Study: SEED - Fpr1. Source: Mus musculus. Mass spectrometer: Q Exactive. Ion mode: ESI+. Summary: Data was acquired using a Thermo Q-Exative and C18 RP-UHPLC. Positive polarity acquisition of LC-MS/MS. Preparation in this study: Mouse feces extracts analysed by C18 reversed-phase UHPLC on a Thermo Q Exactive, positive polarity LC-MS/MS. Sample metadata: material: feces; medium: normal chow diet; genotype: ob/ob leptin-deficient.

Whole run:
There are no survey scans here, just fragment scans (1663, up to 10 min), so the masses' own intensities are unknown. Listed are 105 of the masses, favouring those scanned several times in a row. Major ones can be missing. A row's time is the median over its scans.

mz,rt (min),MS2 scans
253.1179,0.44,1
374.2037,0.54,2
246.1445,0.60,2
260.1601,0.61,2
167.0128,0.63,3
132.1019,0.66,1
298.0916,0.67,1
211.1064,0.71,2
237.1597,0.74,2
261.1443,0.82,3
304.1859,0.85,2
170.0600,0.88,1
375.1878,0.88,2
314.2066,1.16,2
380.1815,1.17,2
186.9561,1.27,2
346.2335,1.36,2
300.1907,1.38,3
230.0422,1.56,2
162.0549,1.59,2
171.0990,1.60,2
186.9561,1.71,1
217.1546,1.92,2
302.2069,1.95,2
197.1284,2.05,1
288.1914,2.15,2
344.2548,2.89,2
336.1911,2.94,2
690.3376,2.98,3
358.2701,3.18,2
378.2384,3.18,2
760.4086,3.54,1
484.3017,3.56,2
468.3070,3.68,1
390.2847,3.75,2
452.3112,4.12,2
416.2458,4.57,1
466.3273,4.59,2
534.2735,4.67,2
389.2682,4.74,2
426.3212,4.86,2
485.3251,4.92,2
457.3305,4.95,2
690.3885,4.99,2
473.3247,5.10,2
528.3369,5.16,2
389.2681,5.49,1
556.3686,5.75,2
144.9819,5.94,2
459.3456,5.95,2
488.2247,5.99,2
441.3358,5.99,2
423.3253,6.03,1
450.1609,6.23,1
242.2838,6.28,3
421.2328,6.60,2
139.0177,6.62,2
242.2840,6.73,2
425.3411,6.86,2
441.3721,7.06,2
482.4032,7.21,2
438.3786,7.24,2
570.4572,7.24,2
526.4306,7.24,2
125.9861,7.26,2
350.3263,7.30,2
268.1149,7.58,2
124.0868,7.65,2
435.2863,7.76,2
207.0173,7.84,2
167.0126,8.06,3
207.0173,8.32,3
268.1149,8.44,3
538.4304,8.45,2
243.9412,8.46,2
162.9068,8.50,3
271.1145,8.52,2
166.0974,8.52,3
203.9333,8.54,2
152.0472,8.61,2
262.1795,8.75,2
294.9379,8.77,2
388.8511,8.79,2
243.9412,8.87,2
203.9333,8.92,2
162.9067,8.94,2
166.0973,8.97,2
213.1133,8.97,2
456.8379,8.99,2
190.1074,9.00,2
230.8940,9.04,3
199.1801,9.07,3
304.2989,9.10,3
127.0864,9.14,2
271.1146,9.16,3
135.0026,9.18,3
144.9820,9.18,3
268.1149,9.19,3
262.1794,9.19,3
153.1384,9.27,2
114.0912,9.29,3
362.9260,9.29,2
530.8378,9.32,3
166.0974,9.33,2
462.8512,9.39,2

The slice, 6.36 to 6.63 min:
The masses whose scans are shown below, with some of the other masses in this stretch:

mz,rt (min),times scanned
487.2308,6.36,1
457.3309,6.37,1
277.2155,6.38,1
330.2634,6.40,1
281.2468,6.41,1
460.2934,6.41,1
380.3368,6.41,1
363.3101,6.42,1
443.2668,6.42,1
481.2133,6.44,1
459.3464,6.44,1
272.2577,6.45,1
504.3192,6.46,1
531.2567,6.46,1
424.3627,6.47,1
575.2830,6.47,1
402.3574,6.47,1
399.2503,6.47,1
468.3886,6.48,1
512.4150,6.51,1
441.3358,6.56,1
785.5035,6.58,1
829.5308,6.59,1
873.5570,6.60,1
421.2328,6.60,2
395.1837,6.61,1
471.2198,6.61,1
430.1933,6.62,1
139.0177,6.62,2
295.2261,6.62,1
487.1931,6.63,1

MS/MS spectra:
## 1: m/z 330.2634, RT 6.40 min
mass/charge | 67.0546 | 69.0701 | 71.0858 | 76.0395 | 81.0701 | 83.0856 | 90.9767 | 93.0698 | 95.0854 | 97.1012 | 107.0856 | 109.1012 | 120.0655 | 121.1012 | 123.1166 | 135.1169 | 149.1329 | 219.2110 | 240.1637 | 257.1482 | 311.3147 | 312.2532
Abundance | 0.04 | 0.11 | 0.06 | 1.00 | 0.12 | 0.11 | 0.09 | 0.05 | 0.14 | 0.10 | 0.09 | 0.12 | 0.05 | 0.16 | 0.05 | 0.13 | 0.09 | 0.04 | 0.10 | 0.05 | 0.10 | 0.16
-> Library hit: 3-hydroxyhexadecanoyl glycine; C18H35NO4; [M+H]+; CCCCCCCCCCCCCC(O)CC(=O)NCC(=O)O. Chain, branch and double-bond positions are not determined.
Assigned peaks: 67.0546 C5H7+; 69.0701 C5H9+; 71.0858 C5H11+; 76.0395 C2H6NO2+; 81.0701 C6H9+; 83.0856 C6H11+; 93.0698 C7H9+; 95.0854 C7H11+; 97.1012 C7H13+; 107.0856 C8H11+; 109.1012 C8H13+; 121.1012 C9H13+; 123.1166 C9H15+; 135.1169 C10H15+; 149.1329 C11H17+; 219.2110 C16H27+; 312.2532 C18H34NO3+

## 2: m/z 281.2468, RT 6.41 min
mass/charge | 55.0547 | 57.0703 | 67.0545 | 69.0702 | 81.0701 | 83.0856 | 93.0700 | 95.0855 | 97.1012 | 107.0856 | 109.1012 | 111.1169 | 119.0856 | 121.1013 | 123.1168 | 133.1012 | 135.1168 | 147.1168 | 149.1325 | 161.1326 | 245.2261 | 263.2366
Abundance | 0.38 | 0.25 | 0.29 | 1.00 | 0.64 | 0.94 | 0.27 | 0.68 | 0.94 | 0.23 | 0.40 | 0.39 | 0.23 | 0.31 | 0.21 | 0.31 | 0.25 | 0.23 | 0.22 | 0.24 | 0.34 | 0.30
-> Composition C18H33O2+; not identified further. Confidence 1.00.
Assigned peaks: 55.0547 C4H7+; 57.0703 C4H9+; 67.0545 C5H7+; 69.0702 C5H9+; 81.0701 C6H9+; 83.0856 C6H11+; 93.0700 C7H9+; 95.0855 C7H11+; 97.1012 C7H13+; 107.0856 C8H11+; 109.1012 C8H13+; 111.1169 C8H15+; 119.0856 C9H11+; 121.1013 C9H13+; 123.1168 C9H15+; 133.1012 C10H13+; 135.1168 C10H15+; 147.1168 C11H15+; 149.1325 C11H17+; 245.2261 C18H29+; 263.2366 C18H31O+

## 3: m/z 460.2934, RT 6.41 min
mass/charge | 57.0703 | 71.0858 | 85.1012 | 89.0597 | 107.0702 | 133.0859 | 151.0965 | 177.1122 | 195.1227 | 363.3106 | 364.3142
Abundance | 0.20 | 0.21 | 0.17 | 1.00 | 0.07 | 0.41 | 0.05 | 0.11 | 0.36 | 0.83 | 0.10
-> Tentatively CCCCCCCCCCCCOCCOCCOCCOCCOS(=O)(=O)O or a related isomer (C20H42O8S, [M+NH4]+). Confidence 0.56.
Assigned peaks: 57.0703 C4H9+; 71.0858 C5H11+; 85.1012 C6H13+; 89.0597 C4H9O2+; 107.0702 C4H11O3+; 133.0859 C6H13O3+; 151.0965 C6H15O4+; 177.1122 C8H17O4+; 195.1227 C8H19O5+; 363.3106 C20H43O5+

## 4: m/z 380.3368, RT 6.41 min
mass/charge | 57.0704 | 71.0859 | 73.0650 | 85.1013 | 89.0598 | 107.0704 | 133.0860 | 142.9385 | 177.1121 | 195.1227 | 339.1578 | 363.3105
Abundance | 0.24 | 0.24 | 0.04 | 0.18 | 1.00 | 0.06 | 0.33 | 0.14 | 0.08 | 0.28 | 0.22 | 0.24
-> [M+NH4]+ of C20H42O5; probably 3,6,9,12-Tetraoxatetracosan-1-ol, CCCCCCCCCCCCOCCOCCOCCOCCO or a near isomer. Confidence 0.79. Likely class: Organooxygen compounds.
Assigned peaks: 57.0704 C4H9+; 71.0859 C5H11+; 73.0650 C4H9O+; 85.1013 C6H13+; 107.0704 C4H11O3+; 195.1227 C8H19O5+; 363.3105 C20H43O5+

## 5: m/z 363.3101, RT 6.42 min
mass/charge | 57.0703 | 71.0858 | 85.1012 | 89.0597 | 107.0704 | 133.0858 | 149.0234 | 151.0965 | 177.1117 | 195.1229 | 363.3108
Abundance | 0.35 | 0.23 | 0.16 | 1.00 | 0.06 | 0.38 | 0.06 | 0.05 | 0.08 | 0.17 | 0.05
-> Comes out with scan 4, and together they fit one molecule, C20H42O5, as [M+NH4]+ there and [M+H]+ here. Level 2: 3,6,9,12-Tetraoxatetracosan-1-ol | C20H42O5 | [M+H]+ | CCCCCCCCCCCCOCCOCCOCCOCCO Chain, branch and double-bond positions are not determined.
Assigned peaks: 57.0703 C4H9+; 71.0858 C5H11+; 85.1012 C6H13+; 107.0704 C4H11O3+; 151.0965 C6H15O4+; 195.1229 C8H19O5+; 363.3108 C20H43O5+ precursor

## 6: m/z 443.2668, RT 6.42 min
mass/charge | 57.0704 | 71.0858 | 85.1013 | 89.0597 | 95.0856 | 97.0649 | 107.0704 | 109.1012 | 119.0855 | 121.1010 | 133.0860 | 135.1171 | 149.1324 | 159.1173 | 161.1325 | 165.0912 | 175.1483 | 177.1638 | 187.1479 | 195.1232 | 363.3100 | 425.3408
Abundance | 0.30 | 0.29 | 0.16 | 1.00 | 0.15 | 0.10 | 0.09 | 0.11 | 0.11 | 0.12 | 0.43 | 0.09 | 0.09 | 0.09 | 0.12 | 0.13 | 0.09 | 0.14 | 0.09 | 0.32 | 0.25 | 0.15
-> Comes out with scan 3, and the two masses fit one molecule, C20H42O8S, as [M+NH4]+ there and [M+H]+ here. That would make the ion C20H43O8S+.
Assigned peaks: 57.0704 C4H9+; 71.0858 C5H11+; 85.1013 C6H13+; 89.0597 C4H9O2+; 95.0856 C7H11+; 97.0649 C6H9O+; 107.0704 C4H11O3+; 109.1012 C8H13+; 119.0855 C9H11+; 121.1010 C9H13+; 133.0860 C6H13O3+; 135.1171 C10H15+; 149.1324 C11H17+; 159.1173 C12H15+; 161.1325 C12H17+; 165.0912 C10H13O2+; 175.1483 C13H19+; 177.1638 C13H21+; 187.1479 C14H19+; 195.1232 C8H19O5+; 363.3100 C20H43O5+
Structure candidates for C20H42O8S [M+H]+, most likely first: 0.38 CCCCCCCCCCCCOCCOCCOCCOCCOS(=O)(=O)O; 0.62 other

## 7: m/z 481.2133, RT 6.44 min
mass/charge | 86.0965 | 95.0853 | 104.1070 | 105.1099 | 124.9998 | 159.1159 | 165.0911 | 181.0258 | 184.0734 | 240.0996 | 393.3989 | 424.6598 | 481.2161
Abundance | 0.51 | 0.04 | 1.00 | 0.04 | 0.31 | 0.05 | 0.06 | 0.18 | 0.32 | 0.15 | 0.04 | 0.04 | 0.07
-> Tentative formulas, best first: C27H30FN2O5+, score 0.15. Fragments with one fitting formula: 104.1070 C5H14NO+, 86.0965 C5H12N+. Possible markers: 104.1070 (choline).

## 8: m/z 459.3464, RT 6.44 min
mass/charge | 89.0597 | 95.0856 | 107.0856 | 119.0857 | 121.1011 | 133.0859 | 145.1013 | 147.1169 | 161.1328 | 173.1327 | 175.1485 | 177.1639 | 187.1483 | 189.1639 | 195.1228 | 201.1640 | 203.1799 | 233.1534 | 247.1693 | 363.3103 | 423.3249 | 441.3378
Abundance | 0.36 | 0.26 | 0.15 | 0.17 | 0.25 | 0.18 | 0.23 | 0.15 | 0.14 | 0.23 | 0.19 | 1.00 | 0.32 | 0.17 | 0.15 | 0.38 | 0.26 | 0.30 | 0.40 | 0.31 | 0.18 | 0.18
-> Likely formula C29H46O4 ([M+H]+, ion C29H47O4+). Confidence 0.95. Likely class: Prenol lipids.
Assigned peaks: 95.0856 C7H11+; 107.0856 C8H11+; 119.0857 C9H11+; 121.1011 C9H13+; 145.1013 C11H13+; 147.1169 C11H15+; 161.1328 C12H17+; 173.1327 C13H17+; 175.1485 C13H19+; 177.1639 C13H21+; 187.1483 C14H19+; 189.1639 C14H21+; 201.1640 C15H21+; 203.1799 C15H23+; 233.1534 C15H21O2+; 247.1693 C16H23O2+; 423.3249 C29H43O2+; 441.3378 C29H45O3+

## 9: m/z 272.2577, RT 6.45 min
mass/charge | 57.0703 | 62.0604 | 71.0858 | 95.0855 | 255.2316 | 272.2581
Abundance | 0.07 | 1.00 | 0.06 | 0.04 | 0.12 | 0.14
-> Myristoyl Ethanolamide, C16H33NO2, [M+H]+, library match (level 2). SMILES CCCCCCCCCCCCCC(=O)NCCO The spectrum does not place double bonds or branches.
Assigned peaks: 57.0703 C4H9+; 62.0604 C2H8NO+; 71.0858 C5H11+; 95.0855 C7H11+; 272.2581 C16H34NO2+ precursor

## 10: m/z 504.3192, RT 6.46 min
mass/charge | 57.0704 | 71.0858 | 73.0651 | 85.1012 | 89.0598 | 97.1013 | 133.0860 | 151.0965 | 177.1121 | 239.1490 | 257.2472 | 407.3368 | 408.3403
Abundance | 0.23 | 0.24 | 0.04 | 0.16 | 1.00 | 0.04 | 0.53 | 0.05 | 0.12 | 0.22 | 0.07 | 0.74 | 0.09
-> [M+NH4]+ of C22H46O9S; probably C12-alkyl-5-ethoxy-sulfate, CCCCCCCCCCCCOCCOCCOCCOCCOCCOS(=O)(=O)O or a near isomer. Confidence 0.73.
Assigned peaks: 57.0704 C4H9+; 71.0858 C5H11+; 73.0651 C4H9O+; 85.1012 C6H13+; 89.0598 C4H9O2+; 97.1013 C7H13+; 133.0860 C6H13O3+; 151.0965 C6H15O4+; 177.1121 C8H17O4+; 239.1490 C10H23O6+; 257.2472 C16H33O2+; 407.3368 C22H47O6+

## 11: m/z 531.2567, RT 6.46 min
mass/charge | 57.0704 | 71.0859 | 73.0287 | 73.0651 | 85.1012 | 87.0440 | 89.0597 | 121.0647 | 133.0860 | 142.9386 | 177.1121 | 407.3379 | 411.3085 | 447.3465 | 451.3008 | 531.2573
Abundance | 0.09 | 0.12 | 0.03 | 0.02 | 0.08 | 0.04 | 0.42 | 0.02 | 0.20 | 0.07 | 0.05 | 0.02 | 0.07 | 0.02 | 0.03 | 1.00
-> Elutes with scan 10, and the two masses fit one molecule, C22H46O9S, as [M+NH4]+ there and [M+2Na-H]+ here. From this scan alone: Tentative formulas, best first: C29H39O9+, score 0.16. Fragments with one fitting formula: 133.0860 C6H13O3+, 121.0647 C8H9O+, 89.0597 C4H9O2+, 87.0440 C4H7O2+, 85.1012 C6H13+, 73.0287 C3H5O2+, 71.0859 C5H11+, 57.0704 C4H9+. Possible markers: 133.0860 (polyethylene glycol unit), 89.0597 (polyethylene glycol unit).

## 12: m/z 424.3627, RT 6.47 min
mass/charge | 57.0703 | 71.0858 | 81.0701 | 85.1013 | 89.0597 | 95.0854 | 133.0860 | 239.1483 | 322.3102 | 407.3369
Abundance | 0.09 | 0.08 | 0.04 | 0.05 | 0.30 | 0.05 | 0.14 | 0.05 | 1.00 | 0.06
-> Composition C22H50NO6+; not identified further. Confidence 1.00.
Assigned peaks: 57.0703 C4H9+; 71.0858 C5H11+; 81.0701 C6H9+; 85.1013 C6H13+; 95.0854 C7H11+; 239.1483 C10H23O6+; 322.3102 C21H40NO+; 407.3369 C22H47O6+

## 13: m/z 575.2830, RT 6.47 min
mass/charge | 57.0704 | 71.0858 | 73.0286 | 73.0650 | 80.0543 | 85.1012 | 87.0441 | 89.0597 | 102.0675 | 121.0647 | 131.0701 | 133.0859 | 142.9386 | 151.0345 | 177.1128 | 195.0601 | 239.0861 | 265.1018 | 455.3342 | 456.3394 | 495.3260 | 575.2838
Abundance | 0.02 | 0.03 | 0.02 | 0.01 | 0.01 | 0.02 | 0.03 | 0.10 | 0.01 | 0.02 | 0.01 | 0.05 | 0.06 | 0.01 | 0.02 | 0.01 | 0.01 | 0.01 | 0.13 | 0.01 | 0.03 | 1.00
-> Precursor loses SO3 to 495.3260. Fragments with one fitting formula: 133.0859 C6H13O3+, 131.0701 C6H11O3+, 121.0647 C8H9O+, 89.0597 C4H9O2+, 87.0441 C4H7O2+, 85.1012 C6H13+, 73.0650 C4H9O+, 73.0286 C3H5O2+, 71.0858 C5H11+, 57.0704 C4H9+. Possible markers: 133.0859 (polyethylene glycol unit), 89.0597 (polyethylene glycol unit).

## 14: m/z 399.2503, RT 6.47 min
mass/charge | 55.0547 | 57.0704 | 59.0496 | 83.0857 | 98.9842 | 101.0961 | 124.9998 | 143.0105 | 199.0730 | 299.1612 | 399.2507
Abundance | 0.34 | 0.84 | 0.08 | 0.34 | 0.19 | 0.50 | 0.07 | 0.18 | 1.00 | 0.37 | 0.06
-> [M+H]+ of C18H39O7P: Tri(butoxyethyl)phosphate, CCCCOCCOP(=O)(OCCOCCCC)OCCOCCCC. Confidence 0.97.
Assigned peaks: 55.0547 C4H7+; 57.0704 C4H9+ (piece *CCCC); 59.0496 C3H7O+; 83.0857 C6H11+; 98.9842 H4O4P+; 101.0961 C6H13O+ (piece *CCOCCCC); 124.9998 C2H6O4P+; 143.0105 C2H8O5P+; 199.0730 C6H16O5P+; 299.1612 C12H28O6P+ (piece *OP(=O)(OCCOCCCC)OCCOCCCC); 399.2507 C18H40O7P+ precursor
Structure candidates for C18H39O7P [M+H]+, most likely first: 0.97 Tri(butoxyethyl)phosphate, CCCCOCCOP(=O)(OCCOCCCC)OCCOCCCC; 0.03 other

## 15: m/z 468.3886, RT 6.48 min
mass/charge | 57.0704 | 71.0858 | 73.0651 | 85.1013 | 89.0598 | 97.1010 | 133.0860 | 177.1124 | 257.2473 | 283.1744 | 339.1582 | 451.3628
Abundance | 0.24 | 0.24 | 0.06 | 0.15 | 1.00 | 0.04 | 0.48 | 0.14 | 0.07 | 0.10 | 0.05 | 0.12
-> Tentatively Hexaethylene glycol monododecyl ether, CCCCCCCCCCCCOCCOCCOCCOCCOCCOCCO or a related isomer (C24H50O7, [M+NH4]+). Confidence 0.57.
Assigned peaks: 57.0704 C4H9+; 71.0858 C5H11+; 73.0651 C4H9O+; 85.1013 C6H13+; 97.1010 C7H13+; 257.2473 C16H33O2+; 283.1744 C12H27O7+; 451.3628 C24H51O7+

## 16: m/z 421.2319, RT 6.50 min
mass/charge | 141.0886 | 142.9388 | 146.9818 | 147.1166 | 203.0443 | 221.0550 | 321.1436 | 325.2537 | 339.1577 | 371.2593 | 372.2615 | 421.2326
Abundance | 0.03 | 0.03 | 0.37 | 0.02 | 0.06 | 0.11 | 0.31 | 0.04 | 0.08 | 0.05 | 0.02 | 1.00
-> Likely formula C18H39O7P ([M+Na]+, ion C18H39NaO7P+). Confidence 0.97. Likely class: Organic phosphoric acids and derivatives.
Assigned peaks: 141.0886 C6H14NaO2+; 146.9818 C2H5NaO4P+; 147.1166 C11H15+; 203.0443 C6H13NaO4P+; 221.0550 C6H15NaO5P+; 321.1436 C12H27NaO6P+; 421.2326 C18H39NaO7P+ precursor
Structure candidates for C18H39O7P [M+Na]+, most likely first: 0.17 Tri(butoxyethyl)phosphate, CCCCOCCOP(=O)(OCCOCCCC)OCCOCCCC; 0.83 other

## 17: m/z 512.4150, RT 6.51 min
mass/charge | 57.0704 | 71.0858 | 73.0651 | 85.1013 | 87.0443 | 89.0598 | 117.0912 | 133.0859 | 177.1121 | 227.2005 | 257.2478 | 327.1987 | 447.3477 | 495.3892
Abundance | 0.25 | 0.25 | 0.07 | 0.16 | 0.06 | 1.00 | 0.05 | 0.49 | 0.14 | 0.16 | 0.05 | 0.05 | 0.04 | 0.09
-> Tentatively Dodecylheptaglycol, CCCCCCCCCCCCOCCOCCOCCOCCOCCOCCOCCO or a related isomer (C26H54O8, [M+NH4]+). Confidence 0.53.
Assigned peaks: 57.0704 C4H9+; 71.0858 C5H11+; 73.0651 C4H9O+; 85.1013 C6H13+; 87.0443 C4H7O2+; 89.0598 C4H9O2+; 117.0912 C6H13O2+; 133.0859 C6H13O3+; 177.1121 C8H17O4+; 227.2005 C14H27O2+; 257.2478 C16H33O2+; 495.3892 C26H55O8+

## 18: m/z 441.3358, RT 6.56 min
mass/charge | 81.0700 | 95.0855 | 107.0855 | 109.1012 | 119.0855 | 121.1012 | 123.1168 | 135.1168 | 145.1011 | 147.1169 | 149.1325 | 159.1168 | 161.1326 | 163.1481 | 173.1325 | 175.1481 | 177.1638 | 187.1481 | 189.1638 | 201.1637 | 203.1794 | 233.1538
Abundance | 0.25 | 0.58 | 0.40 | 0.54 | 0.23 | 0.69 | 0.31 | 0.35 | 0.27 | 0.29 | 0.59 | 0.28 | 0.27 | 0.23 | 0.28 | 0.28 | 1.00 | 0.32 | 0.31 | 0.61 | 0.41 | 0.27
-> Composition C29H45O3+; not identified further. Confidence 1.00.
Assigned peaks: 81.0700 C6H9+; 95.0855 C7H11+; 107.0855 C8H11+; 109.1012 C8H13+; 119.0855 C9H11+; 121.1012 C9H13+; 123.1168 C9H15+; 135.1168 C10H15+; 145.1011 C11H13+; 147.1169 C11H15+; 149.1325 C11H17+; 159.1168 C12H15+; 161.1326 C12H17+; 163.1481 C12H19+; 173.1325 C13H17+; 175.1481 C13H19+; 177.1638 C13H21+; 187.1481 C14H19+; 189.1638 C14H21+; 201.1637 C15H21+; 203.1794 C15H23+; 233.1538 C15H21O2+

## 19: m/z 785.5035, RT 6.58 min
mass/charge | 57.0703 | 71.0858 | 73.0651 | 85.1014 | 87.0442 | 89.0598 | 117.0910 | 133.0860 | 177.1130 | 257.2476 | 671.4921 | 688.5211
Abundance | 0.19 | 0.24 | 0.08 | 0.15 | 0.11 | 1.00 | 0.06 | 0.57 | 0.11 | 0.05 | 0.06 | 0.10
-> Fragments with one fitting formula: 133.0860 C6H13O3+, 117.0910 C6H13O2+, 89.0598 C4H9O2+, 87.0442 C4H7O2+, 85.1014 C6H13+, 73.0651 C4H9O+, 71.0858 C5H11+, 57.0703 C4H9+. Possible markers: 133.0860 (polyethylene glycol unit), 89.0598 (polyethylene glycol unit).

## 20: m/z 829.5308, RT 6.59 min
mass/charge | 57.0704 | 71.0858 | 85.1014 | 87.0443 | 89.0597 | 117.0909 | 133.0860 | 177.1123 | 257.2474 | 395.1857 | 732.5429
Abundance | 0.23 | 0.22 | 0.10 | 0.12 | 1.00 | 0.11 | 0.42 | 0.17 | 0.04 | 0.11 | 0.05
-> Fragments with one fitting formula: 133.0860 C6H13O3+, 117.0909 C6H13O2+, 89.0597 C4H9O2+, 87.0443 C4H7O2+, 85.1014 C6H13+, 71.0858 C5H11+, 57.0704 C4H9+. Possible markers: 133.0860 (polyethylene glycol unit), 89.0597 (polyethylene glycol unit).

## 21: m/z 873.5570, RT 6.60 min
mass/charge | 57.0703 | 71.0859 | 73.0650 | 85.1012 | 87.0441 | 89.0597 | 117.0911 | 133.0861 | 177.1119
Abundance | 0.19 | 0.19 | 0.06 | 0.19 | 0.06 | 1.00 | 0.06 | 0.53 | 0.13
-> Fragments with one fitting formula: 133.0861 C6H13O3+, 117.0911 C6H13O2+, 89.0597 C4H9O2+, 87.0441 C4H7O2+, 85.1012 C6H13+, 73.0650 C4H9O+, 71.0859 C5H11+, 57.0703 C4H9+. Possible markers: 133.0861 (polyethylene glycol unit), 89.0597 (polyethylene glycol unit).

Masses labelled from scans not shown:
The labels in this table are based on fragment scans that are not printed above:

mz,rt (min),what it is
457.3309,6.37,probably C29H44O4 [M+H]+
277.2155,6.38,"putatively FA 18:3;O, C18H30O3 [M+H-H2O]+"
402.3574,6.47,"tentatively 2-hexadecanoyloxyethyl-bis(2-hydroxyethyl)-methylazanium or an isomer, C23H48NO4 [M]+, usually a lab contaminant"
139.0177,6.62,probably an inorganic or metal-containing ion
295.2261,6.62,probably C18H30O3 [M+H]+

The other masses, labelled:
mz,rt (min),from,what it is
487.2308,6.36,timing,"probably [M+2Na-H]+ of the molecule that gives 460.2934 (tentatively CCCCCCCCCCCCOCCOCCOCCOCCOS(=O)(=O)O or an isomer), usually a lab contaminant"
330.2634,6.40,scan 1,"putatively 3-hydroxyhexadecanoyl glycine or an isomer, C18H35NO4 [M+H]+"
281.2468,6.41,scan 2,C18H33O2+
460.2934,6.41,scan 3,"tentatively CCCCCCCCCCCCOCCOCCOCCOCCOS(=O)(=O)O or an isomer, C20H42O8S [M+NH4]+, usually a lab contaminant"
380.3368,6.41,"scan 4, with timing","probably [M+NH4]+ of the molecule that gives 363.3101 (putatively 3,6,9,12-Tetraoxatetracosan-1-ol or an isomer), usually a lab contaminant"
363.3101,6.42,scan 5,"putatively 3,6,9,12-Tetraoxatetracosan-1-ol or an isomer, C20H42O5 [M+H]+, usually a lab contaminant"
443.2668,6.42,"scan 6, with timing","probably [M+H]+ of the molecule that gives 460.2934 (tentatively CCCCCCCCCCCCOCCOCCOCCOCCOS(=O)(=O)O or an isomer), usually a lab contaminant"
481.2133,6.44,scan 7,unassigned
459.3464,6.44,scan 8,probably C29H46O4 [M+H]+
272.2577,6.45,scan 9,"putatively Myristoyl Ethanolamide or an isomer, C16H33NO2 [M+H]+"
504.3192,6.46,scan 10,"likely C12-alkyl-5-ethoxy-sulfate or an isomer, C22H46O9S [M+NH4]+, usually a lab contaminant"
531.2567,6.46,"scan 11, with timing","probably [M+2Na-H]+ of the molecule that gives 504.3192 (likely C12-alkyl-5-ethoxy-sulfate or an isomer), usually a lab contaminant"
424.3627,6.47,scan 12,"C22H50NO6+, in a PEG-type series, so probably a contaminant"
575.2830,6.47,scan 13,unassigned
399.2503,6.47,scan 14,"Tri(butoxyethyl)phosphate, C18H39O7P [M+H]+, usually a lab contaminant"
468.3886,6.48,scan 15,"tentatively Hexaethylene glycol monododecyl ether or an isomer, C24H50O7 [M+NH4]+, usually a lab contaminant"
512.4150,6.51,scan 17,"tentatively Dodecylheptaglycol or an isomer, C26H54O8 [M+NH4]+, usually a lab contaminant"
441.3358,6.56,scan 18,C29H45O3+
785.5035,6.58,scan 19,unassigned
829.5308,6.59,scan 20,unassigned
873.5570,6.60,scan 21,unassigned
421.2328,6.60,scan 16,probably C18H39O7P [M+Na]+
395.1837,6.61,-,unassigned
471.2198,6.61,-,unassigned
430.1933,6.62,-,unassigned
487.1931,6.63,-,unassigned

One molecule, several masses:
- At 6.41 min, 3 masses probably come from one molecule, tentatively CCCCCCCCCCCCOCCOCCOCCOCCOS(=O)(=O)O or an isomer (C20H42O8S), usually a lab contaminant: 460.2934 [M+NH4]+, 443.2668 [M+H]+ and 487.2308 [M+2Na-H]+.
- At 6.42 min, 2 masses probably come from one molecule, putatively 3,6,9,12-Tetraoxatetracosan-1-ol or an isomer (C20H42O5), usually a lab contaminant: 363.3101 [M+H]+ and 380.3368 [M+NH4]+.
- At 6.46 min, 2 masses probably come from one molecule, likely C12-alkyl-5-ethoxy-sulfate or an isomer (C22H46O9S), usually a lab contaminant: 504.3192 [M+NH4]+ and 531.2567 [M+2Na-H]+.